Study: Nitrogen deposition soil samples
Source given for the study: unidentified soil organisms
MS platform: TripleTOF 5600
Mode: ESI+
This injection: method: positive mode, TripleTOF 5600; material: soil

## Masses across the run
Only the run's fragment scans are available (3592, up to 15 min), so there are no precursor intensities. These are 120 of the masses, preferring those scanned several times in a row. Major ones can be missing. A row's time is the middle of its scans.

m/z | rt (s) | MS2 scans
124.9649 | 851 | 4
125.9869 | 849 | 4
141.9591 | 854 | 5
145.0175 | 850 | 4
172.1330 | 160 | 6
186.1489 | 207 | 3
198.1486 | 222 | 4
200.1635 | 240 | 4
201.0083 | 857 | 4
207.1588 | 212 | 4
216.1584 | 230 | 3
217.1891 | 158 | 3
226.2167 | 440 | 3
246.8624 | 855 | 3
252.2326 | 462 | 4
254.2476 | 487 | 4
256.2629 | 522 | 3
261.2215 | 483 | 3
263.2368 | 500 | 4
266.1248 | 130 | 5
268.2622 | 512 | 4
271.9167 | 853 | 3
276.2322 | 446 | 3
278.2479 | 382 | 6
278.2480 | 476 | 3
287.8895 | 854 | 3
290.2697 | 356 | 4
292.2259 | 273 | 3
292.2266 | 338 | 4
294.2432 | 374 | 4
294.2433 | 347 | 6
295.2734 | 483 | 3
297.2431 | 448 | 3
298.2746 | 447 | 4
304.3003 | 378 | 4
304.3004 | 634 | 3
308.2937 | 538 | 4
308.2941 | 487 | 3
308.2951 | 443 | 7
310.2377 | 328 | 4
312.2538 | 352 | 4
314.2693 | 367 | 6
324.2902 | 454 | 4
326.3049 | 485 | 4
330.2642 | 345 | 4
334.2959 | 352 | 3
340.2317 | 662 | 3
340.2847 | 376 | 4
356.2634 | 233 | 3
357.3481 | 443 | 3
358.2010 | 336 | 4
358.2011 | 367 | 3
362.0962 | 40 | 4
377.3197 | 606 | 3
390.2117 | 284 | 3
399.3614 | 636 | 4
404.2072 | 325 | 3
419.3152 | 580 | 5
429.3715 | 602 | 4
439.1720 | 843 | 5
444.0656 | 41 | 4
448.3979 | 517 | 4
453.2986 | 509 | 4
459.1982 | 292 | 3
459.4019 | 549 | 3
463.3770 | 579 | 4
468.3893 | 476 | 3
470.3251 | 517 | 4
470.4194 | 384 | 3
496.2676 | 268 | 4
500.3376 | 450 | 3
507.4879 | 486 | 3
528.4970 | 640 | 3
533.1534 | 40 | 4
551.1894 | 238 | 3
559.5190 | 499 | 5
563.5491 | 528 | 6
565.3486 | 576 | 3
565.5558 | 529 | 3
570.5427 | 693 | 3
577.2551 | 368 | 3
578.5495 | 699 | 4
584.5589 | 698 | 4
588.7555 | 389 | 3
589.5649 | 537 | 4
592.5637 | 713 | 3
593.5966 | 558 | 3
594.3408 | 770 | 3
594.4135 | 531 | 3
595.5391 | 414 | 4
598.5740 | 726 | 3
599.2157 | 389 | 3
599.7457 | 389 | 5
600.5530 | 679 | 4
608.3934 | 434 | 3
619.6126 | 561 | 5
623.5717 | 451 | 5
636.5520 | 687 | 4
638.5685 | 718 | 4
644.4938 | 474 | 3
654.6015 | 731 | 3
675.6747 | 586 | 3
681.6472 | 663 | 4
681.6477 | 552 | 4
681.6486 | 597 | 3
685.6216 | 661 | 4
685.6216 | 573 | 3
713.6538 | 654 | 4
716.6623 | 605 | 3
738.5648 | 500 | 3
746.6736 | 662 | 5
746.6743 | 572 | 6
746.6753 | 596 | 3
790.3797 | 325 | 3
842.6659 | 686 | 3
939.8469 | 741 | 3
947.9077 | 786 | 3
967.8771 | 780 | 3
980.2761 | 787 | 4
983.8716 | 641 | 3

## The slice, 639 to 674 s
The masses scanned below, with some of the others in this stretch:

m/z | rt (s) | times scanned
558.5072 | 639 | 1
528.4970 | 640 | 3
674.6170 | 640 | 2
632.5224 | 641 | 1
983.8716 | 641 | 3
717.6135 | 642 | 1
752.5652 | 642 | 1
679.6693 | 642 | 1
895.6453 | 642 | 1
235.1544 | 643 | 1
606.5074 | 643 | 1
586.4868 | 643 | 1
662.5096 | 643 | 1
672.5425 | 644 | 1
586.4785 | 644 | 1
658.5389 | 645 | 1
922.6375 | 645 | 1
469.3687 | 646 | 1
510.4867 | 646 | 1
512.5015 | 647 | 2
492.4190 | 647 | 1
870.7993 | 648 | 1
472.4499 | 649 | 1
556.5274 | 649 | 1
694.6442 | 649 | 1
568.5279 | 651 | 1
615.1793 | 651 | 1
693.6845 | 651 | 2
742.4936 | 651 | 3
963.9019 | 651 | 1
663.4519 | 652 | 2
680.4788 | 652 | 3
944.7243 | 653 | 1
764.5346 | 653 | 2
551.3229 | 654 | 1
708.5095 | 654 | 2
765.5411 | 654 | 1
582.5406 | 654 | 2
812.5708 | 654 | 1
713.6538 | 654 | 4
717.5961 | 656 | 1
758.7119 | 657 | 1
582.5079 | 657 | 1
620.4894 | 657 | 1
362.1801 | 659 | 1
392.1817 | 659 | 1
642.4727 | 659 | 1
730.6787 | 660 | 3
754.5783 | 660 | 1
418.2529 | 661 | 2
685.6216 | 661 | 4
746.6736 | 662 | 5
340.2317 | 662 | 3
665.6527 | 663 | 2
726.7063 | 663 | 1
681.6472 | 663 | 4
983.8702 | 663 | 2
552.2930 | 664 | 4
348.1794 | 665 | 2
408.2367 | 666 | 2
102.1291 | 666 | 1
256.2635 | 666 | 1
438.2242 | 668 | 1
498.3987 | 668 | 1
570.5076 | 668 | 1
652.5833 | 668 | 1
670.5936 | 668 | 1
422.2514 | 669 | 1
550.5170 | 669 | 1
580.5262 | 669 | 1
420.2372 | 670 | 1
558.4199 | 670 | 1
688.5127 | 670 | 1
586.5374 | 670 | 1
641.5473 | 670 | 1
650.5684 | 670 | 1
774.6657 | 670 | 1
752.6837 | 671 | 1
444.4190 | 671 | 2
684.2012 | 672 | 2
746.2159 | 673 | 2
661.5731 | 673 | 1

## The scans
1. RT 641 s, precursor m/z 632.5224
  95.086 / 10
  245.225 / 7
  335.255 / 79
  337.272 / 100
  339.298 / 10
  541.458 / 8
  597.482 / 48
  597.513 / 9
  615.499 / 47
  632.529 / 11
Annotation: Fragments are those of a diacylglycerol. Mass fits DG 18:2_18:3, C39H66O5, as [M+NH4]+. Chain lengths come from the fragments; sn-positions and double-bond positions are open.

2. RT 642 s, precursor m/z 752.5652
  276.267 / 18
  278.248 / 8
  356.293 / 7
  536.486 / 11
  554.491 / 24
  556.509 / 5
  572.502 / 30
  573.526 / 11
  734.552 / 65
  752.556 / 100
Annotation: Formula candidates: C43H78NO9+ 0.72; C43H79NO7P+ 0.17; C50H74NO4+ 0.08. Top candidate: [M+H]+ of C43H77NO9. Mass differences fit H2O to 734.552, C6H12O6 to 572.502.

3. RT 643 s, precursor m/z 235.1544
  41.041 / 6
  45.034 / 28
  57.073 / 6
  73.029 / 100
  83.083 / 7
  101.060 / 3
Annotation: C11H23O5+; most likely C11H22O5 as [M+H]+. No structure assigned. Class: Carboxylic acids and derivatives.
Ranked candidates for C11H22O5 [M+H]+:
  2-[2-(2-butoxyethoxy)ethoxy]ethyl formate, CCCCOCCOCCOCCOC=O 0.29
  other 0.71

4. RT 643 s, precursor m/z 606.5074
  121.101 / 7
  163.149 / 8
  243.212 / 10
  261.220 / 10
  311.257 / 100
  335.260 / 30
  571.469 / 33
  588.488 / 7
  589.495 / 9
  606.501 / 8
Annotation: DG 16:1_18:3, C37H64O5, [M+NH4]+; diacylglycerol by its class-specific fragments.

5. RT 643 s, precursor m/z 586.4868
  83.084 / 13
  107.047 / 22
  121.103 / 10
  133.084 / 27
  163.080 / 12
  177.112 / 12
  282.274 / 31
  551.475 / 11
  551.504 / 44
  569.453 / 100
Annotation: Small ions: 121.103 C9H13+, 83.084 C6H11+.

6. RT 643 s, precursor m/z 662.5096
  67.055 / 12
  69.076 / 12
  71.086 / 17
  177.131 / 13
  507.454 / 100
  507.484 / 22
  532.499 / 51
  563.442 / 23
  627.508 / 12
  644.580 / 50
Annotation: Small ions: 71.086 C5H11+, 67.055 C5H7+.

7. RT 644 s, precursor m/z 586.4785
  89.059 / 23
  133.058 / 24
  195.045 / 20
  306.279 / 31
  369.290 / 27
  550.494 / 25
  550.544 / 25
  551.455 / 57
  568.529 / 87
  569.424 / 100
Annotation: Small ions: 89.059 C4H9O2+. Commonly read as 89.059 (polyethylene glycol unit), though other structures fit.

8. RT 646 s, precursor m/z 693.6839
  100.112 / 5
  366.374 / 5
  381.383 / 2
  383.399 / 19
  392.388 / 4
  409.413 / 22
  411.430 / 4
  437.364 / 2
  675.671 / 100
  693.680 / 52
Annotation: C44H89N2O3+; most likely C44H88N2O3 as [M+H]+. No structure assigned.

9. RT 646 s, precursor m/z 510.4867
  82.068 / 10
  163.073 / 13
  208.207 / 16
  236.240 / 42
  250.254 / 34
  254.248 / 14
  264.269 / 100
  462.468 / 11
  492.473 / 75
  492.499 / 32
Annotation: ceramide; Cer 32:1;O2; C32H63NO3; [M+H]+.

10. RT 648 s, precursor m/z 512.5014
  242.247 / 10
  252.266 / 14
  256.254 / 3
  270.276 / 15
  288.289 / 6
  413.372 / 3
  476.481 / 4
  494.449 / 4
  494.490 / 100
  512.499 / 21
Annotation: C32H66NO3+; most likely C32H65NO3 as [M+H]+. No structure assigned. Class: Sphingolipids.

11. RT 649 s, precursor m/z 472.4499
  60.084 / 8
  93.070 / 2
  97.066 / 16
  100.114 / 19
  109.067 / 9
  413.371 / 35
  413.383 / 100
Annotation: Small ions: 100.114 C6H14N+, 97.066 C6H9O+.

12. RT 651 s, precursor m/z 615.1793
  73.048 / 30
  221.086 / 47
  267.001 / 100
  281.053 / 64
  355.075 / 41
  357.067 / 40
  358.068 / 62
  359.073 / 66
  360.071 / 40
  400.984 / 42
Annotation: Reads as siloxane background ion.

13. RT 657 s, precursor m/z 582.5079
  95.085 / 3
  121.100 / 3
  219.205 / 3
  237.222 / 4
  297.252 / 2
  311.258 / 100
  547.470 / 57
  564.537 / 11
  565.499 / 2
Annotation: DG 16:1_16:1, C35H64O5, [M+NH4]+; diacylglycerol by its class-specific fragments.

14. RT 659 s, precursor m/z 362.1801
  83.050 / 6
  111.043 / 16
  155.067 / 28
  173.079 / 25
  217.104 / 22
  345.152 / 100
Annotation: C16H28NO8+; most likely C16H24O8 as [M+NH4]+. No structure assigned. Class: Carboxylic acids and derivatives.
Ranked candidates for C16H24O8 [M+NH4]+:
  1,4,11,14-tetraoxacycloicosane-5,10,15,20-tetrone, O=C1CCCCC(=O)OCCOC(=O)CCCCC(=O)OCCO1 0.33
  1,6,11,16-tetraoxacycloicosane-2,5,12,15-tetrone, O=C1CCC(=O)OCCCCOC(=O)CCC(=O)OCCCCO1 0.03
  other 0.64

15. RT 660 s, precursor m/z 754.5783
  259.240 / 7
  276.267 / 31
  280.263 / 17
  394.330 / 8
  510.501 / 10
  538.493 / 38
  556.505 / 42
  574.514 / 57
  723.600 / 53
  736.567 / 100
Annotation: [M+H]+ of HexCer 37:3;O3, C43H79NO9.

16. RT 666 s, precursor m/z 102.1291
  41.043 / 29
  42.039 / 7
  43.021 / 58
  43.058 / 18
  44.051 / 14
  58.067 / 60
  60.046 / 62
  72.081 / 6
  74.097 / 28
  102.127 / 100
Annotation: C6H16N+; most likely C6H15N as [M+H]+. No structure assigned. Some main peaks are unassigned, so the spectrum may be mixed.

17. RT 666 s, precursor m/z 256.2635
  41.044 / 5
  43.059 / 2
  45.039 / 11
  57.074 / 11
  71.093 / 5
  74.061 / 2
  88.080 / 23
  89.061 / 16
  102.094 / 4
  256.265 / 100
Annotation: The ion is C16H34NO+.

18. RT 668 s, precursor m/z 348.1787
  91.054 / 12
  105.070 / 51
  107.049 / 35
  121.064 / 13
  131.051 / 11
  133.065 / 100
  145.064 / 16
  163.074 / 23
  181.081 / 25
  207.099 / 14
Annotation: C19H26NO5+; most likely C19H22O5 as [M+NH4]+. No structure assigned.
Ranked candidates for C19H22O5 [M+NH4]+:
  OCC(O)COc1ccc(Cc2ccc(OCC3CO3)cc2)cc1 0.13
  OCC(O)COc1ccccc1Cc1ccccc1OCC1CO1 0.06
  OCC(O)COc1ccccc1Cc1ccc(OCC2CO2)cc1 0.05
  other 0.76

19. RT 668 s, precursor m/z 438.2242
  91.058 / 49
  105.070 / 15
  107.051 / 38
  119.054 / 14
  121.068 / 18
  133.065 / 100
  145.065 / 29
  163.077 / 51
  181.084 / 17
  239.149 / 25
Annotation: Tentative composition C26H32NO5+.

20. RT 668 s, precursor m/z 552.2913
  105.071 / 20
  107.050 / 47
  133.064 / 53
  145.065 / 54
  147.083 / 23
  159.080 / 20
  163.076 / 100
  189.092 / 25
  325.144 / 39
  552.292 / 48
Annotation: Tentative composition C32H42NO7+.

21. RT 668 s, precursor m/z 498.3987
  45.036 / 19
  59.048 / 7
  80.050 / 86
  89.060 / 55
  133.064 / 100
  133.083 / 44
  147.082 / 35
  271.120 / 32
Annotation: Small ions: 89.060 C4H9O2+, 80.050 C5H6N+, 59.048 C3H7O+. Commonly read as 89.060 (polyethylene glycol unit), though other structures fit.

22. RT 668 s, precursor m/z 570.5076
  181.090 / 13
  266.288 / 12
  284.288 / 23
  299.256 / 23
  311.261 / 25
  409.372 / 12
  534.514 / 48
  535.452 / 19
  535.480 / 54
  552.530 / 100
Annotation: Tentative composition C34H68NO5+. Some main peaks are unassigned, so the spectrum may be mixed.

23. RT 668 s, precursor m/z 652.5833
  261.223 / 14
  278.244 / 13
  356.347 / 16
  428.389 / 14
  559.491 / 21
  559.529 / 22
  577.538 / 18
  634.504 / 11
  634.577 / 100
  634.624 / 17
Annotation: Tentatively the lipid Cer 40:2;O4 (C40H77NO5, [M+H]+).

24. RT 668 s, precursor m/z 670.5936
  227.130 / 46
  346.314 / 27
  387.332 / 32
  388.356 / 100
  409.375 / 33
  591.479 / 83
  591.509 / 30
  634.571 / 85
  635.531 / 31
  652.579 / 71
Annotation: Tentative composition C40H80NO6+. This ion alone may not settle the call.

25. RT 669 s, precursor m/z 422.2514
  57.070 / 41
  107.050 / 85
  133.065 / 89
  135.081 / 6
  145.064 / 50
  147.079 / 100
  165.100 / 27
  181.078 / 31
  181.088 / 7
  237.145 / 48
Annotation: The ion is C23H36NO6+.

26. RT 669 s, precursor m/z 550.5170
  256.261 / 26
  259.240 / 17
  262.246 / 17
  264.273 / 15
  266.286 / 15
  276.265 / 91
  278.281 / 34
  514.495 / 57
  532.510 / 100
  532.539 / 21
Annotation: Tentative composition C35H68NO3+. A better scan would help confirm this.

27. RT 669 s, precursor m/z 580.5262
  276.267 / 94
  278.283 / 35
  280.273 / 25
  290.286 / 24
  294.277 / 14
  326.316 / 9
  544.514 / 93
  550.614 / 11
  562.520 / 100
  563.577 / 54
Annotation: Tentatively the lipid Cer 36:2;O3 (C36H69NO4, [M+H]+).

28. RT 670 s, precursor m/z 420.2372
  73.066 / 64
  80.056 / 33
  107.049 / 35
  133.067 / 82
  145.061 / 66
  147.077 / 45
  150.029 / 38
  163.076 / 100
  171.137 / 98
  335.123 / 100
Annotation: Small ions: 73.066 C4H9O+.

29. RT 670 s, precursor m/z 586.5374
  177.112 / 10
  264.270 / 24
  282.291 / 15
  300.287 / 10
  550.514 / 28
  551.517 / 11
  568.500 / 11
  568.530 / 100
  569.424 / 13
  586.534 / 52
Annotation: Formula candidates: C35H72NO5+ 0.94. Top candidate: [M+H]+ of C35H71NO5. Mass differences fit H2O to 568.530, 2 H2O to 550.514.

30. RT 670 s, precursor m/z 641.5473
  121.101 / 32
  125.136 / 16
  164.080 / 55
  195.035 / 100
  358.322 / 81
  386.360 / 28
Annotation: Tentative composition C38H74NO6+. The selected precursor is its M+1 isotope peak.

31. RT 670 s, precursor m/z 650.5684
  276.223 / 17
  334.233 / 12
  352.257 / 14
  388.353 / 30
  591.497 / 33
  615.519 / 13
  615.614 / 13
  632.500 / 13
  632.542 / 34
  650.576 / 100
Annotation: Tentative composition C40H76NO5+. A better scan would help confirm this.

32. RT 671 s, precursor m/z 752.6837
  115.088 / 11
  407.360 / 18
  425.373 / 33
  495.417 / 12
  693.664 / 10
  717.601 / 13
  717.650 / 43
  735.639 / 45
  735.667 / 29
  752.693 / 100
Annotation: Tentative composition C45H90N3O5+.
Ranked candidates for C45H86N2O5 [M+NH4]+:
  CCCCCCCCC=CCCCCCCCCCC(=O)OC(CCCCCCCCCCC)CCCCCCCC(=O)NC(CCCN)C(=O)O 0.21
  CCCCCCCCC=CCCCCCCCCCC(=O)OC(CCCCCCCCCCCCCCCCC)CC(=O)NC(CCCN)C(=O)O (in silico) 0.04
  other 0.75

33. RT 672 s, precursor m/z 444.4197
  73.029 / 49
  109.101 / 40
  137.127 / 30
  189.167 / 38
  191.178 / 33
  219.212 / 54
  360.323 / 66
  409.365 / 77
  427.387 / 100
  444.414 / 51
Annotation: Small ions: 109.101 C8H13+, 73.029 C3H5O2+.

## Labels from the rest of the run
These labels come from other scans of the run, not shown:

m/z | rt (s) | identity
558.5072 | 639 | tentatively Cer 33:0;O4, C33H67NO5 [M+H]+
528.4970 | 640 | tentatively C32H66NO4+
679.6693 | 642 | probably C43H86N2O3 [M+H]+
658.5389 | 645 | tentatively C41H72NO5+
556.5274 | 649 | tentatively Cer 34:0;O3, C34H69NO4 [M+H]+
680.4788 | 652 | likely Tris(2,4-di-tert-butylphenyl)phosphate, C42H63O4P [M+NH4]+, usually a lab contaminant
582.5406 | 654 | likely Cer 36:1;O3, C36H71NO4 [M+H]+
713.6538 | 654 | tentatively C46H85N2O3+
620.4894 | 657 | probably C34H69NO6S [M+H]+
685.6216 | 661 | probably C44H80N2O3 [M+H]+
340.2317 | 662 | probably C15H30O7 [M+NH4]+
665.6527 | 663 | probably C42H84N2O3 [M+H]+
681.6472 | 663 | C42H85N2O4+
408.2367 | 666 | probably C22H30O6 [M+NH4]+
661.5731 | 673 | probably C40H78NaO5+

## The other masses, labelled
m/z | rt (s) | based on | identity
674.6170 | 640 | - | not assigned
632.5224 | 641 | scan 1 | DG 18:2_18:3, C39H66O5 [M+NH4]+
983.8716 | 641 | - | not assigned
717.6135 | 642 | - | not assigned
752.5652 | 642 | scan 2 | not assigned
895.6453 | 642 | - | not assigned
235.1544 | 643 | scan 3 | probably C11H22O5 [M+H]+
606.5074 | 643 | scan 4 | DG 16:1_18:3, C37H64O5 [M+NH4]+
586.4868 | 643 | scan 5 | not assigned
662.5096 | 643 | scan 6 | not assigned
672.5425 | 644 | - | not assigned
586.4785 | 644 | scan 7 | not assigned
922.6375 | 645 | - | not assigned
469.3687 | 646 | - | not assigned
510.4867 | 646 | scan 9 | Cer 32:1;O2, C32H63NO3 [M+H]+
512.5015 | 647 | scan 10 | probably C32H65NO3 [M+H]+
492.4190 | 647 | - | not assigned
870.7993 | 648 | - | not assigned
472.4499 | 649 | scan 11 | not assigned
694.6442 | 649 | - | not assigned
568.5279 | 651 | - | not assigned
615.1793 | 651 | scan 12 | probably a siloxane background ion
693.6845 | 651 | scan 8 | probably C44H88N2O3 [M+H]+
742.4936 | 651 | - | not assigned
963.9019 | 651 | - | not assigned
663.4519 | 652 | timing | probably [M+H]+ of the molecule that gives 680.4788 (likely Tris(2,4-di-tert-butylphenyl)phosphate), usually a lab contaminant
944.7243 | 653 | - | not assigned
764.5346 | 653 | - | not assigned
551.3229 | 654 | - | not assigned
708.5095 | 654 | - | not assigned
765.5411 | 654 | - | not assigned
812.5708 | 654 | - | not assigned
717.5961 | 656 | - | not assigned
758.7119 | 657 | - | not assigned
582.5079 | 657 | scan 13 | DG 16:1_16:1, C35H64O5 [M+NH4]+
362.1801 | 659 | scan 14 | probably C16H24O8 [M+NH4]+
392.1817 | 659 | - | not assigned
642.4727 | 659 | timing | probably [M+Na]+ of the molecule that gives 620.4894 (C34H69NO6S)
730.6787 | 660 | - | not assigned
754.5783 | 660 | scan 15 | HexCer 37:3;O3, C43H79NO9 [M+H]+
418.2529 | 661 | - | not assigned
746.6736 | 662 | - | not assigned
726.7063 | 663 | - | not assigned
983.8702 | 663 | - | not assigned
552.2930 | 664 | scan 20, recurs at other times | tentatively C32H42NO7+ (perhaps background, or a peak's tail)
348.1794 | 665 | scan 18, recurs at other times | probably C19H22O5 [M+NH4]+ (perhaps background, or a peak's tail)
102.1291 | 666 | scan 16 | probably C6H15N [M+H]+ (the spectrum may be mixed)
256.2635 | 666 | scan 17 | probably C16H34NO+
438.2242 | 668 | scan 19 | tentatively C26H32NO5+
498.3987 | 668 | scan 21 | not assigned
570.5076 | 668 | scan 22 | tentatively C34H68NO5+ (the spectrum may be mixed)
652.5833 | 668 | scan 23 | tentatively Cer 40:2;O4, C40H77NO5 [M+H]+
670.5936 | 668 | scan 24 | tentatively C40H80NO6+
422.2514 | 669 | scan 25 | C23H36NO6+
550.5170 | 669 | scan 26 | tentatively C35H68NO3+
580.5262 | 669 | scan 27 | tentatively Cer 36:2;O3, C36H69NO4 [M+H]+
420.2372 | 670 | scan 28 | not assigned
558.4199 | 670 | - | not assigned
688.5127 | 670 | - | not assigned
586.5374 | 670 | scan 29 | not assigned
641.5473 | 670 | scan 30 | perhaps an isotope peak of C38H74NO6+
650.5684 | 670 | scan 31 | tentatively C40H76NO5+
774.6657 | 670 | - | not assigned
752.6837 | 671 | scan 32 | tentatively C45H90N3O5+
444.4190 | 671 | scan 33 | not assigned
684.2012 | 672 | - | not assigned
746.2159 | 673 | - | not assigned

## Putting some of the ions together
- At 652 s, 2 masses probably come from one molecule, likely Tris(2,4-di-tert-butylphenyl)phosphate (C42H63O4P), usually a lab contaminant: 680.4788 [M+NH4]+ and 663.4519 [M+H]+.
- At 657 s, 2 masses probably come from one molecule, C34H69NO6S: 620.4894 [M+H]+ and 642.4727 [M+Na]+.